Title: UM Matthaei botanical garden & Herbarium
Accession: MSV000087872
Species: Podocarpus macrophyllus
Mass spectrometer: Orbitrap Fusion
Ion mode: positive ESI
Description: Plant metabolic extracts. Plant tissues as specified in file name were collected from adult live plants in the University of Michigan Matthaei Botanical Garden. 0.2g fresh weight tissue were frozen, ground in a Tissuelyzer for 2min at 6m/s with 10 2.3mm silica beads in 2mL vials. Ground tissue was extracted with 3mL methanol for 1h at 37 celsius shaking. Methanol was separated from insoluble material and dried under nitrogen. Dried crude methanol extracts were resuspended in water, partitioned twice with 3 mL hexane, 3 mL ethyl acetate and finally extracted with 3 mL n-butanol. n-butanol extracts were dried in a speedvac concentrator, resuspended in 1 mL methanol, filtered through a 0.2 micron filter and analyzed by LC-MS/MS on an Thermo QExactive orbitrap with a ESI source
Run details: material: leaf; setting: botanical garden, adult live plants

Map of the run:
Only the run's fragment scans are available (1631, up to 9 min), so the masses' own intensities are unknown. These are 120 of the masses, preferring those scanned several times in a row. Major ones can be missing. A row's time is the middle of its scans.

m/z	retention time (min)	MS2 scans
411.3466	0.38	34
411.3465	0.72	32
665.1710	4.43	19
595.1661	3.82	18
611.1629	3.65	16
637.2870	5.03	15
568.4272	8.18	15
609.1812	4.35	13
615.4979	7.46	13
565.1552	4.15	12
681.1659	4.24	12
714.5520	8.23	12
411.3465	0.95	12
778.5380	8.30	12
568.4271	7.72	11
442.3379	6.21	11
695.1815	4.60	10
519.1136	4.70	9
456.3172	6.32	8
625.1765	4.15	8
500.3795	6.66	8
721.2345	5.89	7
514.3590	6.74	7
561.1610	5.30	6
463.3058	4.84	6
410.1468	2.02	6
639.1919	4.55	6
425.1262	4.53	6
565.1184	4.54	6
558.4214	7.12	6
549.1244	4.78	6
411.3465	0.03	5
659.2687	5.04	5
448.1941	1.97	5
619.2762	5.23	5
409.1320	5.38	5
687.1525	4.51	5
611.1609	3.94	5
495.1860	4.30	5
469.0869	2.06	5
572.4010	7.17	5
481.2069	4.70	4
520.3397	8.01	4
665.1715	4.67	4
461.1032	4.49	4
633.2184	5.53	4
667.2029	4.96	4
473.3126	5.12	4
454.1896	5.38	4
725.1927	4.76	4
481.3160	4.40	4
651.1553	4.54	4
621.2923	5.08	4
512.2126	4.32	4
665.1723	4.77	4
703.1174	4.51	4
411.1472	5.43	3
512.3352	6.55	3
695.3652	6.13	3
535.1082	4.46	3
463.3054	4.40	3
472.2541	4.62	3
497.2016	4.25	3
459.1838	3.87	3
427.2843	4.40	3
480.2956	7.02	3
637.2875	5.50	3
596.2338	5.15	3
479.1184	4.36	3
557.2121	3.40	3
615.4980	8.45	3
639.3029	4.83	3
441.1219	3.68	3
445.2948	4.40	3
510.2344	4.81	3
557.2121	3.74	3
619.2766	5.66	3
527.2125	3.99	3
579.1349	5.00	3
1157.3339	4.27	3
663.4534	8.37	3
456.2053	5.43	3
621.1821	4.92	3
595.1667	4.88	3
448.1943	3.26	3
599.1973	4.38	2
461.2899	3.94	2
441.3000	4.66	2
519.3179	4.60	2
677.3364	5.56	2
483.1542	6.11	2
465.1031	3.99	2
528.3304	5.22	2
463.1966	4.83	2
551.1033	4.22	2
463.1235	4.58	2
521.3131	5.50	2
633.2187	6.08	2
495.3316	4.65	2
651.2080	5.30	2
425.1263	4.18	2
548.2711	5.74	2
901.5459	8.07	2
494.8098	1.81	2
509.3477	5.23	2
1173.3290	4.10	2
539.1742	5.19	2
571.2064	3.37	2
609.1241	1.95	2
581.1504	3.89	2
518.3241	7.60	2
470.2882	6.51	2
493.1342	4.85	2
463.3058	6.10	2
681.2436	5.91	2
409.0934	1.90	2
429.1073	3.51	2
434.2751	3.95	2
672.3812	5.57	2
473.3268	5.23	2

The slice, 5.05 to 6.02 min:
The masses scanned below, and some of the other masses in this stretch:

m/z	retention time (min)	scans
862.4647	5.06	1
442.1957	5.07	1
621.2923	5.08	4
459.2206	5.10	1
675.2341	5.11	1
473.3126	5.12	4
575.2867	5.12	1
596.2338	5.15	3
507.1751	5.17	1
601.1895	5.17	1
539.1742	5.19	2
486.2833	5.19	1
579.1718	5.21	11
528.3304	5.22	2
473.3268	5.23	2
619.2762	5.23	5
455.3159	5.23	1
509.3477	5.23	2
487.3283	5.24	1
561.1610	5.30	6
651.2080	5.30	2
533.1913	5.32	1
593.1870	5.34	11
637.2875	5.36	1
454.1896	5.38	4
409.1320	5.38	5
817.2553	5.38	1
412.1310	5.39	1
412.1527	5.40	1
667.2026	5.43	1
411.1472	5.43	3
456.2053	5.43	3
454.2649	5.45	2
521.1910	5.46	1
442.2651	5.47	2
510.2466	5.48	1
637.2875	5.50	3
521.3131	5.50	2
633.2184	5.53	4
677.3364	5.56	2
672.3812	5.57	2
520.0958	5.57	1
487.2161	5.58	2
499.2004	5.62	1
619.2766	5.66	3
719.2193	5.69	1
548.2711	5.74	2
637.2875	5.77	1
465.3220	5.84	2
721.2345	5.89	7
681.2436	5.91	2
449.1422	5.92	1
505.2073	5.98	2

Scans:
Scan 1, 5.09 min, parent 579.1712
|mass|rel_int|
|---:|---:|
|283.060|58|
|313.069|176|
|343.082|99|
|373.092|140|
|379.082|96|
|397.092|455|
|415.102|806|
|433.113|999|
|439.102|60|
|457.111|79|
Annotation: Level 3: C27H30O14 | [M+H]+ | Vitexin-2''-O-rhamnoside or isomer | CC1OC(OC2C(c3c(O)cc(O)c4c(=O)cc(-c5ccc(O)cc5)oc34)OC(CO)C(O)C2O)C(O)C(O)C1O.
Peak assignments: 283.060 C16H11O5+ | 343.082 C18H15O7+ | 397.092 C21H17O8+ | 415.102 C21H19O9+ | 433.113 C21H21O10+

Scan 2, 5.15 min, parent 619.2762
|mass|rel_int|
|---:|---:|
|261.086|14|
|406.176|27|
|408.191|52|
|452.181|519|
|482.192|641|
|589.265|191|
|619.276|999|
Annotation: Likely formula C33H38N4O8 ([M+H]+, ion C33H39N4O8+).
Peak assignments: 406.176 C23H24N3O4+ | 452.181 C24H26N3O6+ | 482.192 C25H28N3O7+ | 589.265 C32H37N4O7+ (loss of CH2O) | 619.276 C33H39N4O8+ precursor

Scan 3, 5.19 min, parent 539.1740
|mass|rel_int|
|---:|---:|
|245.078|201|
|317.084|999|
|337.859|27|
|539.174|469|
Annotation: Likely formula C23H32O13 ([M+Na]+, ion C23H32NaO13+).
Peak assignments: 245.078 C12H14NaO4+ | 317.084 C11H18NaO9+ | 539.174 C23H32NaO13+ precursor

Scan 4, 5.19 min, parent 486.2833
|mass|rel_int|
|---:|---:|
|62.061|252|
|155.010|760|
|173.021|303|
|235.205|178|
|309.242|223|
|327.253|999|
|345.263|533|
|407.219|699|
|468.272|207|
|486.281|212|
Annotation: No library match. Formula candidates: C21H45NO9P+ 0.79. If right, neutral C21H44NO9P, [M+H]+. Under C21H45NO9P+: fragment formulas: 468.272 C21H43NO8P+, 407.219 C19H36O7P+, 327.253 C19H35O4+, 309.242 C19H33O3+, 173.021 C3H10O6P+, 155.010 C3H8O5P+, 62.061 C2H8NO+. Mass differences fit H2O to 468.272.

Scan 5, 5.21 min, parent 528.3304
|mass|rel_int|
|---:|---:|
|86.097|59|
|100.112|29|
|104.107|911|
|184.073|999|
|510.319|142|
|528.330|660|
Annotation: Tentatively the lipid LPC 16:0;O2 (C24H50NO9P, [M+H]+).
Peak assignments: 86.097 C5H12N+ | 104.107 C5H14NO+ | 184.073 C5H15NO4P+ | 510.319 C24H49NO8P+ (loss of H2O) | 528.330 C24H51NO9P+ precursor

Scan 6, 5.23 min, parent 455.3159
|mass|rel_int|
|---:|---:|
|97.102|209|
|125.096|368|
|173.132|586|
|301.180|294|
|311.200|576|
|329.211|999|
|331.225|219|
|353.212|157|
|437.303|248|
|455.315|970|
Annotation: The ion is C29H43O4+.
Peak assignments: 97.102 C7H13+ | 125.096 C8H13O+ | 173.132 C13H17+ | 301.180 C19H25O3+ | 311.200 C21H27O2+ | 329.211 C21H29O3+ | 353.212 C23H29O3+ | 455.315 C29H43O4+ precursor

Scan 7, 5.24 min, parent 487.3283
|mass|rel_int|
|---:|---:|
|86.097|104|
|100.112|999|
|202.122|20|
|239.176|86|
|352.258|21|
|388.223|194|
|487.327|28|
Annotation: Likely formula C27H42N4O4 ([M+H]+, ion C27H43N4O4+).
Peak assignments: 86.097 C5H12N+ | 100.112 C6H14N+ | 239.176 C13H23N2O2+ | 388.223 C21H30N3O4+ (loss of C6H13N) | 487.327 C27H43N4O4+ precursor

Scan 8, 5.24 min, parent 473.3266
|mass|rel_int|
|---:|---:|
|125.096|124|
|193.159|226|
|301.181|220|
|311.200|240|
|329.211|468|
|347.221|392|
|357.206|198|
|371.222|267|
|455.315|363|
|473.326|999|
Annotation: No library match. Formula: undetermined. Low-mass fragments fit 125.096 C8H13O+.

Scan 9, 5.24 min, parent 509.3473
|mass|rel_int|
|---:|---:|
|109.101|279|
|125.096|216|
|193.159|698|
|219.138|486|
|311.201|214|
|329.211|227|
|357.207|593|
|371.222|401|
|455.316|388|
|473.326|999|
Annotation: Likely formula C29H48O7 ([M+H]+, ion C29H49O7+).
Candidates for C29H48O7 [M+H]+, with the chance of each: 7% Rapisterone C, CCC(CC(O)C(C)(O)C1CCC2(O)C3=CC(=O)C4CC(O)C(O)CC4(C)C3CCC12C)C(C)(C)O | 3% CC(C)C(CC(O)C(C)(O)C1CCC2(O)C3=CC(=O)C4CC(O)C(O)CC4(C)C3CCC12C)C(C)O | 90% other
Peak assignments: 109.101 C8H13+ | 125.096 C8H13O+ | 193.159 C13H21O+ | 219.138 C14H19O2+ | 455.316 C29H43O4+ (loss of 3 H2O) | 473.326 C29H45O5+ (loss of 2 H2O)

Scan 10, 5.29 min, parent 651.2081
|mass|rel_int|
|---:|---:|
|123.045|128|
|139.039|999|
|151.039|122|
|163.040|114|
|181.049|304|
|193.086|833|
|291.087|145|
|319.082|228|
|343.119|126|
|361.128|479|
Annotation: Likely formula C34H34O13 ([M+H]+, ion C34H35O13+). Likely class: Flavonoids.
Peak assignments: 123.045 C7H7O2+ | 139.039 C7H7O3+ | 151.039 C8H7O3+ | 163.040 C9H7O3+ | 181.049 C9H9O4+ | 193.086 C11H13O3+ | 291.087 C15H15O6+ | 319.082 C16H15O7+ | 343.119 C19H19O6+ | 361.128 C19H21O7+

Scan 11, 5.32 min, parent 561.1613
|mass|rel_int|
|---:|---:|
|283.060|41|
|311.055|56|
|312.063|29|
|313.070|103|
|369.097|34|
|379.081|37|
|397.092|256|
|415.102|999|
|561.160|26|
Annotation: Likely formula C27H28O13 ([M+H]+, ion C27H29O13+).
Peak assignments: 283.060 C16H11O5+ | 311.055 C17H11O6+ | 313.070 C17H13O6+ | 397.092 C21H17O8+ | 415.102 C21H19O9+ | 561.160 C27H29O13+ precursor

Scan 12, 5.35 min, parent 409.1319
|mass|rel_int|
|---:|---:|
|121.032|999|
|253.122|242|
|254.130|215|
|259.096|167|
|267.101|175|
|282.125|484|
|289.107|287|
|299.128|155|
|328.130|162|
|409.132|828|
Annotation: Likely formula C20H24O7S ([M+H]+, ion C20H25O7S+).
Candidates for C20H24O7S [M+H]+, with the chance of each: 20% SR-Podolactone D, C[S+]([O-])CC(C)(O)C1OC(=O)C=C2C3(C)CC=CC4(C)C(=O)OC(C43)C3OC231 | 80% other
Peak assignments: 121.032 C4H9O2S+ | 253.122 C17H17O2+ | 254.130 C17H18O2+• | 259.096 C15H15O4+ | 267.101 C17H15O3+ | 282.125 C18H18O3+• | 289.107 C16H17O5+ | 299.128 C18H19O4+ | 328.130 C19H20O5+• | 409.132 C20H25O7S+ precursor

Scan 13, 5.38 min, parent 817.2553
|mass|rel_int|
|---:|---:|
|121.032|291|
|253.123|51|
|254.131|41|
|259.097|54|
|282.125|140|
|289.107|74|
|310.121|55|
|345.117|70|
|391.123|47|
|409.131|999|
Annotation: Comes out with scan 12, and the two masses fit one molecule, C20H24O7S, as [M+H]+ there and [2M+H]+ here. That would make the ion C40H49O14S2+.
Peak assignments: 121.032 C4H9O2S+ | 253.123 C17H17O2+ | 259.097 C15H15O4+ | 282.125 C18H18O3+• | 289.107 C16H17O5+ | 345.117 C19H21O4S+ | 391.123 C16H23O11+ | 409.131 C20H25O7S+

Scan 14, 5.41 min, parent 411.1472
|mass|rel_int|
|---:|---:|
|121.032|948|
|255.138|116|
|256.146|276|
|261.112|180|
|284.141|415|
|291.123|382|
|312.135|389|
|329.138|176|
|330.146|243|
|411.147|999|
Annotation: Likely formula C20H26O7S ([M+H]+, ion C20H27O7S+).
Candidates for C20H26O7S [M+H]+, with the chance of each: 47% C[S+]([O-])CC(C)(O)C1OC(=O)C=C2C3(C)CCCC4(C)C(=O)OC(C43)C3OC231 | 53% other
Peak assignments: 121.032 C4H9O2S+ | 255.138 C17H19O2+ | 256.146 C17H20O2+• | 261.112 C15H17O4+ | 284.141 C18H20O3+• | 291.123 C16H19O5+ | 312.135 C19H20O4+• | 329.138 C19H21O5+ | 330.146 C19H22O5+• | 411.147 C20H27O7S+ precursor

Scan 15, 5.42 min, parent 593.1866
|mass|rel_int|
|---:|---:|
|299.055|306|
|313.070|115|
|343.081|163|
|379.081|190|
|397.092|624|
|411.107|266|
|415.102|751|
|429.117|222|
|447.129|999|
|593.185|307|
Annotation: Likely formula C28H32O14 ([M+H]+, ion C28H33O14+).
Peak assignments: 299.055 C16H11O6+ | 313.070 C17H13O6+ | 397.092 C21H17O8+ | 415.102 C21H19O9+ | 447.129 C22H23O10+ | 593.185 C28H33O14+ precursor

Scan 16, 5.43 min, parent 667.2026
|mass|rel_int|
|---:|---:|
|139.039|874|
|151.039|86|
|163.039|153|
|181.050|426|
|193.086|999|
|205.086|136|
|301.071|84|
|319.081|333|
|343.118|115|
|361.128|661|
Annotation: Likely formula C34H34O14 ([M+H]+, ion C34H35O14+).
Peak assignments: 139.039 C7H7O3+ | 151.039 C8H7O3+ | 163.039 C9H7O3+ | 181.050 C9H9O4+ | 193.086 C11H13O3+ | 205.086 C12H13O3+ | 301.071 C16H13O6+ | 319.081 C16H15O7+ | 343.118 C19H19O6+ | 361.128 C19H21O7+

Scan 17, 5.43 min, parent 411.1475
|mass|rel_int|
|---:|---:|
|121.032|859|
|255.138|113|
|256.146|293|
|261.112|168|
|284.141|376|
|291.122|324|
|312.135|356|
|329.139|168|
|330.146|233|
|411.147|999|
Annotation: Likely formula C20H26O7S ([M+H]+, ion C20H27O7S+).
Candidates for C20H26O7S [M+H]+, with the chance of each: 47% C[S+]([O-])CC(C)(O)C1OC(=O)C=C2C3(C)CCCC4(C)C(=O)OC(C43)C3OC231 | 53% other
Peak assignments: 121.032 C4H9O2S+ | 255.138 C17H19O2+ | 256.146 C17H20O2+• | 261.112 C15H17O4+ | 284.141 C18H20O3+• | 291.122 C16H19O5+ | 312.135 C19H20O4+• | 329.139 C19H21O5+ | 330.146 C19H22O5+• | 411.147 C20H27O7S+ precursor

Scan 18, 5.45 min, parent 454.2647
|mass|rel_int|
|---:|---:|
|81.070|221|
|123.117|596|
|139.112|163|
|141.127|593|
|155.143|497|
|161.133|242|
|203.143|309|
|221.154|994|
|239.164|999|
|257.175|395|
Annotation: Likely formula C20H36O10 ([M+NH4]+, ion C20H40NO10+).
Peak assignments: 81.070 C6H9+ | 123.117 C9H15+ | 139.112 C9H15O+ | 141.127 C9H17O+ | 155.143 C10H19O+ | 161.133 C12H17+ | 203.143 C14H19O+ | 221.154 C14H21O2+ | 239.164 C14H23O3+ | 257.175 C14H25O4+

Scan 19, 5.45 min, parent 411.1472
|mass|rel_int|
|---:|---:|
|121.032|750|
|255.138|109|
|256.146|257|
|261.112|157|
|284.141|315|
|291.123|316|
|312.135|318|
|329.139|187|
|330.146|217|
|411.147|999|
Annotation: Likely formula C20H26O7S ([M+H]+, ion C20H27O7S+).
Candidates for C20H26O7S [M+H]+, with the chance of each: 47% C[S+]([O-])CC(C)(O)C1OC(=O)C=C2C3(C)CCCC4(C)C(=O)OC(C43)C3OC231 | 53% other
Peak assignments: 121.032 C4H9O2S+ | 255.138 C17H19O2+ | 256.146 C17H20O2+• | 261.112 C15H17O4+ | 284.141 C18H20O3+• | 291.123 C16H19O5+ | 312.135 C19H20O4+• | 329.139 C19H21O5+ | 330.146 C19H22O5+• | 411.147 C20H27O7S+ precursor

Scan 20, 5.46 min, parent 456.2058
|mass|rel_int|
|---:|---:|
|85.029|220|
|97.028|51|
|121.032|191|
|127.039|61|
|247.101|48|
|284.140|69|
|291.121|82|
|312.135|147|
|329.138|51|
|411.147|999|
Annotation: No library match. Formula: undetermined. Low-mass fragments fit 127.039 C6H7O3+, 97.028 C5H5O2+, 85.029 C4H5O2+.

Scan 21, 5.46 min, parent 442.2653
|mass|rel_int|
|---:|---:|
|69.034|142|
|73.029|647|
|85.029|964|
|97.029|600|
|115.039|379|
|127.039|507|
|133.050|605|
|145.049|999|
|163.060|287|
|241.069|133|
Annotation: Putatively 2-octoxy-6-[[(2S,3R,4S,5R)-3,4,5-trihydroxyoxan-2-yl]oxymethyl]oxane-3,4,5-triol (C19H36O10, [M+NH4]+): C(CCCCCC)COC1OC(COC2OCC(O)C(O)C2O)C(O)C(O)C1O No standard was run, so an isomer is possible.
Peak assignments: 69.034 C4H5O+ | 73.029 C3H5O2+ | 85.029 C4H5O2+ | 97.029 C5H5O2+ | 115.039 C5H7O3+ | 127.039 C6H7O3+ | 133.050 C5H9O4+ | 145.049 C6H9O4+ | 163.060 C6H11O5+

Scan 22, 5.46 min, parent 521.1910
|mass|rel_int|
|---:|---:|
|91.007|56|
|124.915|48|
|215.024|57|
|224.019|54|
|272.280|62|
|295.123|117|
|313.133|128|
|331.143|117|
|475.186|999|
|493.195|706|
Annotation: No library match. Formula: undetermined. Mass differences fit CH2O2 to 475.186.

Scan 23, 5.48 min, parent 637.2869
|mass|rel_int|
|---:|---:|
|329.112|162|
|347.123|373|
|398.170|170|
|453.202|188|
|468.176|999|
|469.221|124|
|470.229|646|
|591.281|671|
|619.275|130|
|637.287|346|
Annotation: Likely formula C33H40N4O9 ([M+H]+, ion C33H41N4O9+).
Peak assignments: 453.202 C25H29N2O6+ | 468.176 C24H26N3O7+ | 469.221 C25H31N3O6+• | 470.229 C25H32N3O6+ | 591.281 C32H39N4O7+ (loss of CH2O2) | 637.287 C33H41N4O9+ precursor

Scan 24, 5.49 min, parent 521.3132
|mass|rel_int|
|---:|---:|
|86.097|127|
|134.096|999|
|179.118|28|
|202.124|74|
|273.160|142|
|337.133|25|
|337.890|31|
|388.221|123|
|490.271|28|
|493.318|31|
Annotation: Likely formula C30H40N4O4 ([M+H]+, ion C30H41N4O4+).
Candidates for C30H40N4O4 [M+H]+, with the chance of each: 17% Sanjoinine B, CCC(C)C1NC(=O)C(NC(=O)C(Cc2ccccc2)NC)C(C(C)C)Oc2ccc(cc2)C=CNC1=O | 11% CNC(Cc1ccccc1)C(=O)NC1C(=O)NC(CC(C)C)C(=O)NC=Cc2ccc(cc2)OC1C(C)C | 72% other
Peak assignments: 86.097 C5H12N+ | 134.096 C9H12N+ | 202.124 C13H16NO+ | 273.160 C16H21N2O2+

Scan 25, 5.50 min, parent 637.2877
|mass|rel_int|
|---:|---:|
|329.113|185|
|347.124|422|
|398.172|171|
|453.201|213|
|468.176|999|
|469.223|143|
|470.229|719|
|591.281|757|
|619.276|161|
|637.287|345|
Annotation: Likely formula C33H40N4O9 ([M+H]+, ion C33H41N4O9+).
Peak assignments: 329.113 C17H17N2O5+ | 347.124 C17H19N2O6+ | 398.172 C21H24N3O5+ | 453.201 C22H31NO9+• | 468.176 C24H26N3O7+ | 470.229 C25H32N3O6+ | 591.281 C32H39N4O7+ (loss of CH2O2) | 619.276 C33H39N4O8+ (loss of H2O) | 637.287 C33H41N4O9+ precursor

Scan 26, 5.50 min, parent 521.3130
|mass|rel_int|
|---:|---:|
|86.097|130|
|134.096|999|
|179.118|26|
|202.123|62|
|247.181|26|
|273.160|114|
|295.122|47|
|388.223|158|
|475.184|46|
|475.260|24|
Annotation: Likely formula C30H40N4O4 ([M+H]+, ion C30H41N4O4+).
Candidates for C30H40N4O4 [M+H]+, with the chance of each: 17% Sanjoinine B, CCC(C)C1NC(=O)C(NC(=O)C(Cc2ccccc2)NC)C(C(C)C)Oc2ccc(cc2)C=CNC1=O | 11% CNC(Cc1ccccc1)C(=O)NC1C(=O)NC(CC(C)C)C(=O)NC=Cc2ccc(cc2)OC1C(C)C | 72% other
Peak assignments: 86.097 C5H12N+ | 134.096 C9H12N+ | 202.123 C13H16NO+ | 273.160 C16H21N2O2+ | 388.223 C21H30N3O4+

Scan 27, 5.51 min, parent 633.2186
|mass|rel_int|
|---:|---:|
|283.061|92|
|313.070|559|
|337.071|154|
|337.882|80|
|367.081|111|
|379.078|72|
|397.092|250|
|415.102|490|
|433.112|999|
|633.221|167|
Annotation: Likely formula C31H36O14 ([M+H]+, ion C31H37O14+).
Peak assignments: 283.061 C16H11O5+ | 313.070 C17H13O6+ | 337.071 C19H13O6+ | 367.081 C20H15O7+ | 397.092 C21H17O8+ | 415.102 C21H19O9+ | 633.221 C31H37O14+ precursor

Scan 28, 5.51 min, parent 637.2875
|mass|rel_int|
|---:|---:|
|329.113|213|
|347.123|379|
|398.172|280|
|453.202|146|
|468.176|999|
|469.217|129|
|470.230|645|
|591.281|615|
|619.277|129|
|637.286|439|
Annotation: Likely formula C33H40N4O9 ([M+H]+, ion C33H41N4O9+).
Peak assignments: 329.113 C17H17N2O5+ | 347.123 C17H19N2O6+ | 398.172 C21H24N3O5+ | 453.202 C25H29N2O6+ | 469.217 C22H33N2O9+ | 470.230 C25H32N3O6+ | 591.281 C32H39N4O7+ (loss of CH2O2) | 619.277 C33H39N4O8+ (loss of H2O) | 637.286 C33H41N4O9+ precursor

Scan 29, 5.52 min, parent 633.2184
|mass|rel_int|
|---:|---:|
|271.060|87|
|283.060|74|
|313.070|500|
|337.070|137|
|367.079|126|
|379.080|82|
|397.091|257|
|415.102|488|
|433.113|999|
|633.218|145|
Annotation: Likely formula C31H36O14 ([M+H]+, ion C31H37O14+).
Peak assignments: 271.060 C15H11O5+ | 283.060 C16H11O5+ | 313.070 C17H13O6+ | 337.070 C19H13O6+ | 397.091 C21H17O8+ | 415.102 C21H19O9+ | 433.113 C21H21O10+ | 633.218 C31H37O14+ precursor

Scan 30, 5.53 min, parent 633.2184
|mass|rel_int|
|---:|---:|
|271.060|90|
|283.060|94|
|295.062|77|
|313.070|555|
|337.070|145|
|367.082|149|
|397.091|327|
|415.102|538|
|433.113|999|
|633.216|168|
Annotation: Likely formula C31H36O14 ([M+H]+, ion C31H37O14+).
Peak assignments: 271.060 C15H11O5+ | 283.060 C16H11O5+ | 313.070 C17H13O6+ | 367.082 C20H15O7+ | 397.091 C21H17O8+ | 415.102 C21H19O9+ | 433.113 C21H21O10+ | 633.216 C31H37O14+ precursor

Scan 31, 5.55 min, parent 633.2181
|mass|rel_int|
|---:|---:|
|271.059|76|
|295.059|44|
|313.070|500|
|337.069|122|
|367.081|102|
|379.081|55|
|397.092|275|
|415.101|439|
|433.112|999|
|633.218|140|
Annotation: Likely formula C31H36O14 ([M+H]+, ion C31H37O14+). Likely class: Flavonoids.
Peak assignments: 367.081 C20H15O7+ | 379.081 C21H15O7+ | 397.092 C21H17O8+ | 433.112 C21H21O10+ | 633.218 C31H37O14+ precursor

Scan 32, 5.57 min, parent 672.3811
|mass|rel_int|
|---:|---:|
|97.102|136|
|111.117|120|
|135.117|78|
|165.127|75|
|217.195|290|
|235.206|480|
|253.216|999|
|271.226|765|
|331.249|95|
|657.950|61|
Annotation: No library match. Formula candidates: C30H58NO15+ 0.52. If right, neutral C30H54O15, [M+NH4]+. Under C30H58NO15+: fragments: 331.249 C18H35O5+, 271.226 C16H31O3+, 253.216 C16H29O2+, 235.206 C16H27O+, 217.195 C16H25+, 165.127 C11H17O+, 135.117 C10H15+, 111.117 C8H15+, 97.102 C7H13+.

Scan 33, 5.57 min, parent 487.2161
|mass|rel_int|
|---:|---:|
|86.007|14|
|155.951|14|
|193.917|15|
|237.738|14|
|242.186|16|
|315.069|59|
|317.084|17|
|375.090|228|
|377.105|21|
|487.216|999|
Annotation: Likely formula C21H36O11 ([M+Na]+, ion C21H36NaO11+). Another ion of the same compound would help confirm this.
Peak assignments: 315.069 C11H16NaO9+ | 317.084 C11H18NaO9+ | 375.090 C13H20NaO11+ | 377.105 C13H22NaO11+ | 487.216 C21H36NaO11+ precursor

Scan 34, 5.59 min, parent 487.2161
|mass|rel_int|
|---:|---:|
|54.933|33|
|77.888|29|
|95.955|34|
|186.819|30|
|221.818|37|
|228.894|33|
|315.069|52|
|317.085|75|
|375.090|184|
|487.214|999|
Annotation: Ion formula probably C21H36NaO11+. Another ion of the same compound would help confirm this.
Peak assignments: 315.069 C11H16NaO9+ | 317.085 C11H18NaO9+ | 375.090 C13H20NaO11+ | 487.214 C21H36NaO11+ precursor

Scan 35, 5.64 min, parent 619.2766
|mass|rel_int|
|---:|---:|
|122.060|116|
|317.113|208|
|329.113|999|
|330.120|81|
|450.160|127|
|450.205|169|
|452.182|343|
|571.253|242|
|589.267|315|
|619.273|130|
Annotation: Likely formula C33H38N4O8 ([M+H]+, ion C33H39N4O8+). This scan alone may not settle the call.
Peak assignments: 122.060 C7H8NO+ | 317.113 C16H17N2O5+ | 329.113 C17H17N2O5+ | 452.182 C24H26N3O6+ | 589.267 C32H37N4O7+ (loss of CH2O) | 619.273 C33H39N4O8+ precursor

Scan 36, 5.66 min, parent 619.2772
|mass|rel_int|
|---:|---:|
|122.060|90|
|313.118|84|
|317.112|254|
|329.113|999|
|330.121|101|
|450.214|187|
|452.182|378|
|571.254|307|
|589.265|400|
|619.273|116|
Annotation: Likely formula C33H38N4O8 ([M+H]+, ion C33H39N4O8+). This scan alone may not settle the call.
Peak assignments: 122.060 C7H8NO+ | 313.118 C17H17N2O4+ | 329.113 C17H17N2O5+ | 330.121 C17H18N2O5+• | 450.214 C26H30N2O5+• | 452.182 C24H26N3O6+ | 589.265 C32H37N4O7+ (loss of CH2O) | 619.273 C33H39N4O8+ precursor

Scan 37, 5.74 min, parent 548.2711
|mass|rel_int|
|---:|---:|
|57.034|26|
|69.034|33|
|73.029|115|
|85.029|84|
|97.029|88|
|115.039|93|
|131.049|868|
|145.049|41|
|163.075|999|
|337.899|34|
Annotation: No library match. Formula candidates: C25H42NO12+ 0.24. Low-mass fragments fit 115.039 C5H7O3+, 97.029 C5H5O2+.

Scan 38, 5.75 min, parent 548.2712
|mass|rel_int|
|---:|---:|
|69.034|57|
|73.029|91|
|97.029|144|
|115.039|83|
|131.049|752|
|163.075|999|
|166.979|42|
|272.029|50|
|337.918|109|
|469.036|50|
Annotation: Ion formula probably C25H42NO12+. This scan alone may not settle the call.
Peak assignments: 69.034 C4H5O+ | 73.029 C3H5O2+ | 97.029 C5H5O2+ | 115.039 C5H7O3+ | 131.049 C9H7O+ | 163.075 C10H11O2+

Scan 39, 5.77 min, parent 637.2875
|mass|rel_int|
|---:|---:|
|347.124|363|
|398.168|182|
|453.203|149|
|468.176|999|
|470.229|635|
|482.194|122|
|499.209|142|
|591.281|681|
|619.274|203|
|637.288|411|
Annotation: Likely formula C33H40N4O9 ([M+H]+, ion C33H41N4O9+). Likely class: Tetrapyrroles and derivatives.
Peak assignments: 347.124 C17H19N2O6+ | 453.203 C25H29N2O6+ | 470.229 C25H32N3O6+ | 482.194 C25H28N3O7+ | 499.209 C26H31N2O8+ | 591.281 C32H39N4O7+ (loss of CH2O2) | 637.288 C33H41N4O9+ precursor

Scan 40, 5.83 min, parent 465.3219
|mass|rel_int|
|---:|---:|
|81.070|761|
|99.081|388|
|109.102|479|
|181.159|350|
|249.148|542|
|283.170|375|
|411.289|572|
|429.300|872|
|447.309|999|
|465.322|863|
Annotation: The ion is C27H45O6+. Likely class: Steroids and steroid derivatives.
Candidates for C27H44O6 [M+H]+, with the chance of each: 46% Ponasterone A, CC(C)CCC(O)C(C)(O)C1CCC2(O)C3=CC(=O)C4CC(O)C(O)CC4(C)C3CCC12C | 22% Ecdysone, CC(C(O)CCC(C)(C)O)C1CCC2(O)C3=CC(=O)C4CC(O)C(O)CC4(C)C3CCC12C | 9% CC(C)(O)CCC(O)C(C)(O)C1CCC2C3=CC(=O)C4CC(O)C(O)CC4(C)C3CCC21C | 23% other
Peak assignments: 81.070 C6H9+ | 99.081 C6H11O+ | 109.102 C8H13+ | 181.159 C12H21O+ | 411.289 C27H39O3+ (loss of 3 H2O) | 429.300 C27H41O4+ (loss of 2 H2O) | 465.322 C27H45O6+ precursor

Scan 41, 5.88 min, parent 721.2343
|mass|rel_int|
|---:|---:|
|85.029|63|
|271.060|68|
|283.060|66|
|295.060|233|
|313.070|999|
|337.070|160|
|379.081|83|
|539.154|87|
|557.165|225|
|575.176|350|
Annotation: Likely formula C34H40O17 ([M+H]+, ion C34H41O17+). Likely class: Flavonoids.
Peak assignments: 85.029 C4H5O2+ | 271.060 C15H11O5+ | 283.060 C16H11O5+ | 295.060 C17H11O5+ | 313.070 C17H13O6+ | 337.070 C19H13O6+ | 379.081 C21H15O7+ | 539.154 C28H27O11+ | 557.165 C28H29O12+ | 575.176 C28H31O13+

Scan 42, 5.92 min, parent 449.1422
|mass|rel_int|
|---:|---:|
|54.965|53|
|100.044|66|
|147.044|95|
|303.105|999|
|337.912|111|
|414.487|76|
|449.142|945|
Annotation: Ion formula probably C20H26NaO10+.
Peak assignments: 147.044 C9H7O2+ | 303.105 C11H20NaO8+ | 449.142 C20H26NaO10+ precursor

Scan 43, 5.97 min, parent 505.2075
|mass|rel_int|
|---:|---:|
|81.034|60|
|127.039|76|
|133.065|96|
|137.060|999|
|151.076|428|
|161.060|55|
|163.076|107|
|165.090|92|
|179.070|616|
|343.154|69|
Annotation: The ion is C26H33O10+.
Peak assignments: 81.034 C5H5O+ | 127.039 C6H7O3+ | 133.065 C9H9O+ | 137.060 C8H9O2+ | 151.076 C9H11O2+ | 161.060 C10H9O2+ | 163.076 C10H11O2+ | 165.090 C10H13O2+ | 179.070 C10H11O3+ | 343.154 C20H23O5+

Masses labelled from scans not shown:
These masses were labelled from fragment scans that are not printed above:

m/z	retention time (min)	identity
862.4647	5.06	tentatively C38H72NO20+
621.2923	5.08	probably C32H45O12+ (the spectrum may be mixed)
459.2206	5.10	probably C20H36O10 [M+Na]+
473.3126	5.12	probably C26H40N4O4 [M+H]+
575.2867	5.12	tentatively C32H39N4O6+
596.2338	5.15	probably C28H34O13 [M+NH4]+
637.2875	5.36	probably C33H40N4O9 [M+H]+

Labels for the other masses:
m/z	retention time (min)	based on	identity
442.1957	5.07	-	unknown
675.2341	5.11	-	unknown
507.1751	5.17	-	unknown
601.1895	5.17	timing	probably [M+Na]+ of the molecule that gives 596.2338 (C28H34O13)
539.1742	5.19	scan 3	probably C23H32O13 [M+Na]+
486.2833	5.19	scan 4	unknown
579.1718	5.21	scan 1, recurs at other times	tentatively Vitexin-2''-O-rhamnoside or an isomer, C27H30O14 [M+H]+ (perhaps background, or a peak's tail)
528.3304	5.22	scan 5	tentatively LPC 16:0;O2, C24H50NO9P [M+H]+
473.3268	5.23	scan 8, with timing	probably [M+H-2H2O]+ of the molecule that gives 509.3477 (C29H48O7)
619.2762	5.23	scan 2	probably C33H38N4O8 [M+H]+
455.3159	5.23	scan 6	C29H43O4+
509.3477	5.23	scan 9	probably C29H48O7 [M+H]+
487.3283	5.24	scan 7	probably C27H42N4O4 [M+H]+
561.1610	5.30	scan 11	probably C27H28O13 [M+H]+
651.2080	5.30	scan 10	probably C34H34O13 [M+H]+
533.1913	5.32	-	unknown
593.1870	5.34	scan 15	probably C28H32O14 [M+H]+
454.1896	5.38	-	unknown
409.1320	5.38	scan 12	probably C20H24O7S [M+H]+
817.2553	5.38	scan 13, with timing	probably [2M+H]+ of the molecule that gives 409.1320 (C20H24O7S)
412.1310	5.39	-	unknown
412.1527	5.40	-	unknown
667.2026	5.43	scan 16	probably C34H34O14 [M+H]+
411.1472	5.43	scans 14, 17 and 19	probably C20H26O7S [M+H]+
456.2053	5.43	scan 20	unknown
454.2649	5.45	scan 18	probably C20H36O10 [M+NH4]+
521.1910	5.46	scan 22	unknown
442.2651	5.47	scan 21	putatively 2-octoxy-6-[[(2S,3R,4S,5R)-3,4,5-trihydroxyoxan-2-yl]oxymethyl]oxane-3,4,5-triol or an isomer, C19H36O10 [M+NH4]+
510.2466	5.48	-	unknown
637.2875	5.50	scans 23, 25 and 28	probably C33H40N4O9 [M+H]+
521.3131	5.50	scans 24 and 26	probably C30H40N4O4 [M+H]+
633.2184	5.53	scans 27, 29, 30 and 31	probably C31H36O14 [M+H]+
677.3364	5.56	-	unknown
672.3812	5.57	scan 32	unknown
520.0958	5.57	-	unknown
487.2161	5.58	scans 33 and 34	probably C21H36O11 [M+Na]+
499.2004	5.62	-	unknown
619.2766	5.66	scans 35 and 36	probably C33H38N4O8 [M+H]+
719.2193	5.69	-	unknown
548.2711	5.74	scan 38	tentatively C25H42NO12+
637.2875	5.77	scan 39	probably C33H40N4O9 [M+H]+
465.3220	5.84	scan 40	C27H45O6+
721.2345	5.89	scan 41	probably C34H40O17 [M+H]+
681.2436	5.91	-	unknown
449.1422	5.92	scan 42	tentatively C20H26NaO10+
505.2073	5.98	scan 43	C26H33O10+

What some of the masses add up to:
- At 5.15 min, 2 masses probably come from one molecule, C28H34O13: 596.2338 [M+NH4]+ and 601.1895 [M+Na]+.
- At 5.23 min, 2 masses probably come from one molecule, C29H48O7: 509.3477 [M+H]+ and 473.3268 [M+H-2H2O]+.
- At 5.38 min, 2 masses probably come from one molecule, C20H24O7S: 409.1320 [M+H]+ and 817.2553 [2M+H]+.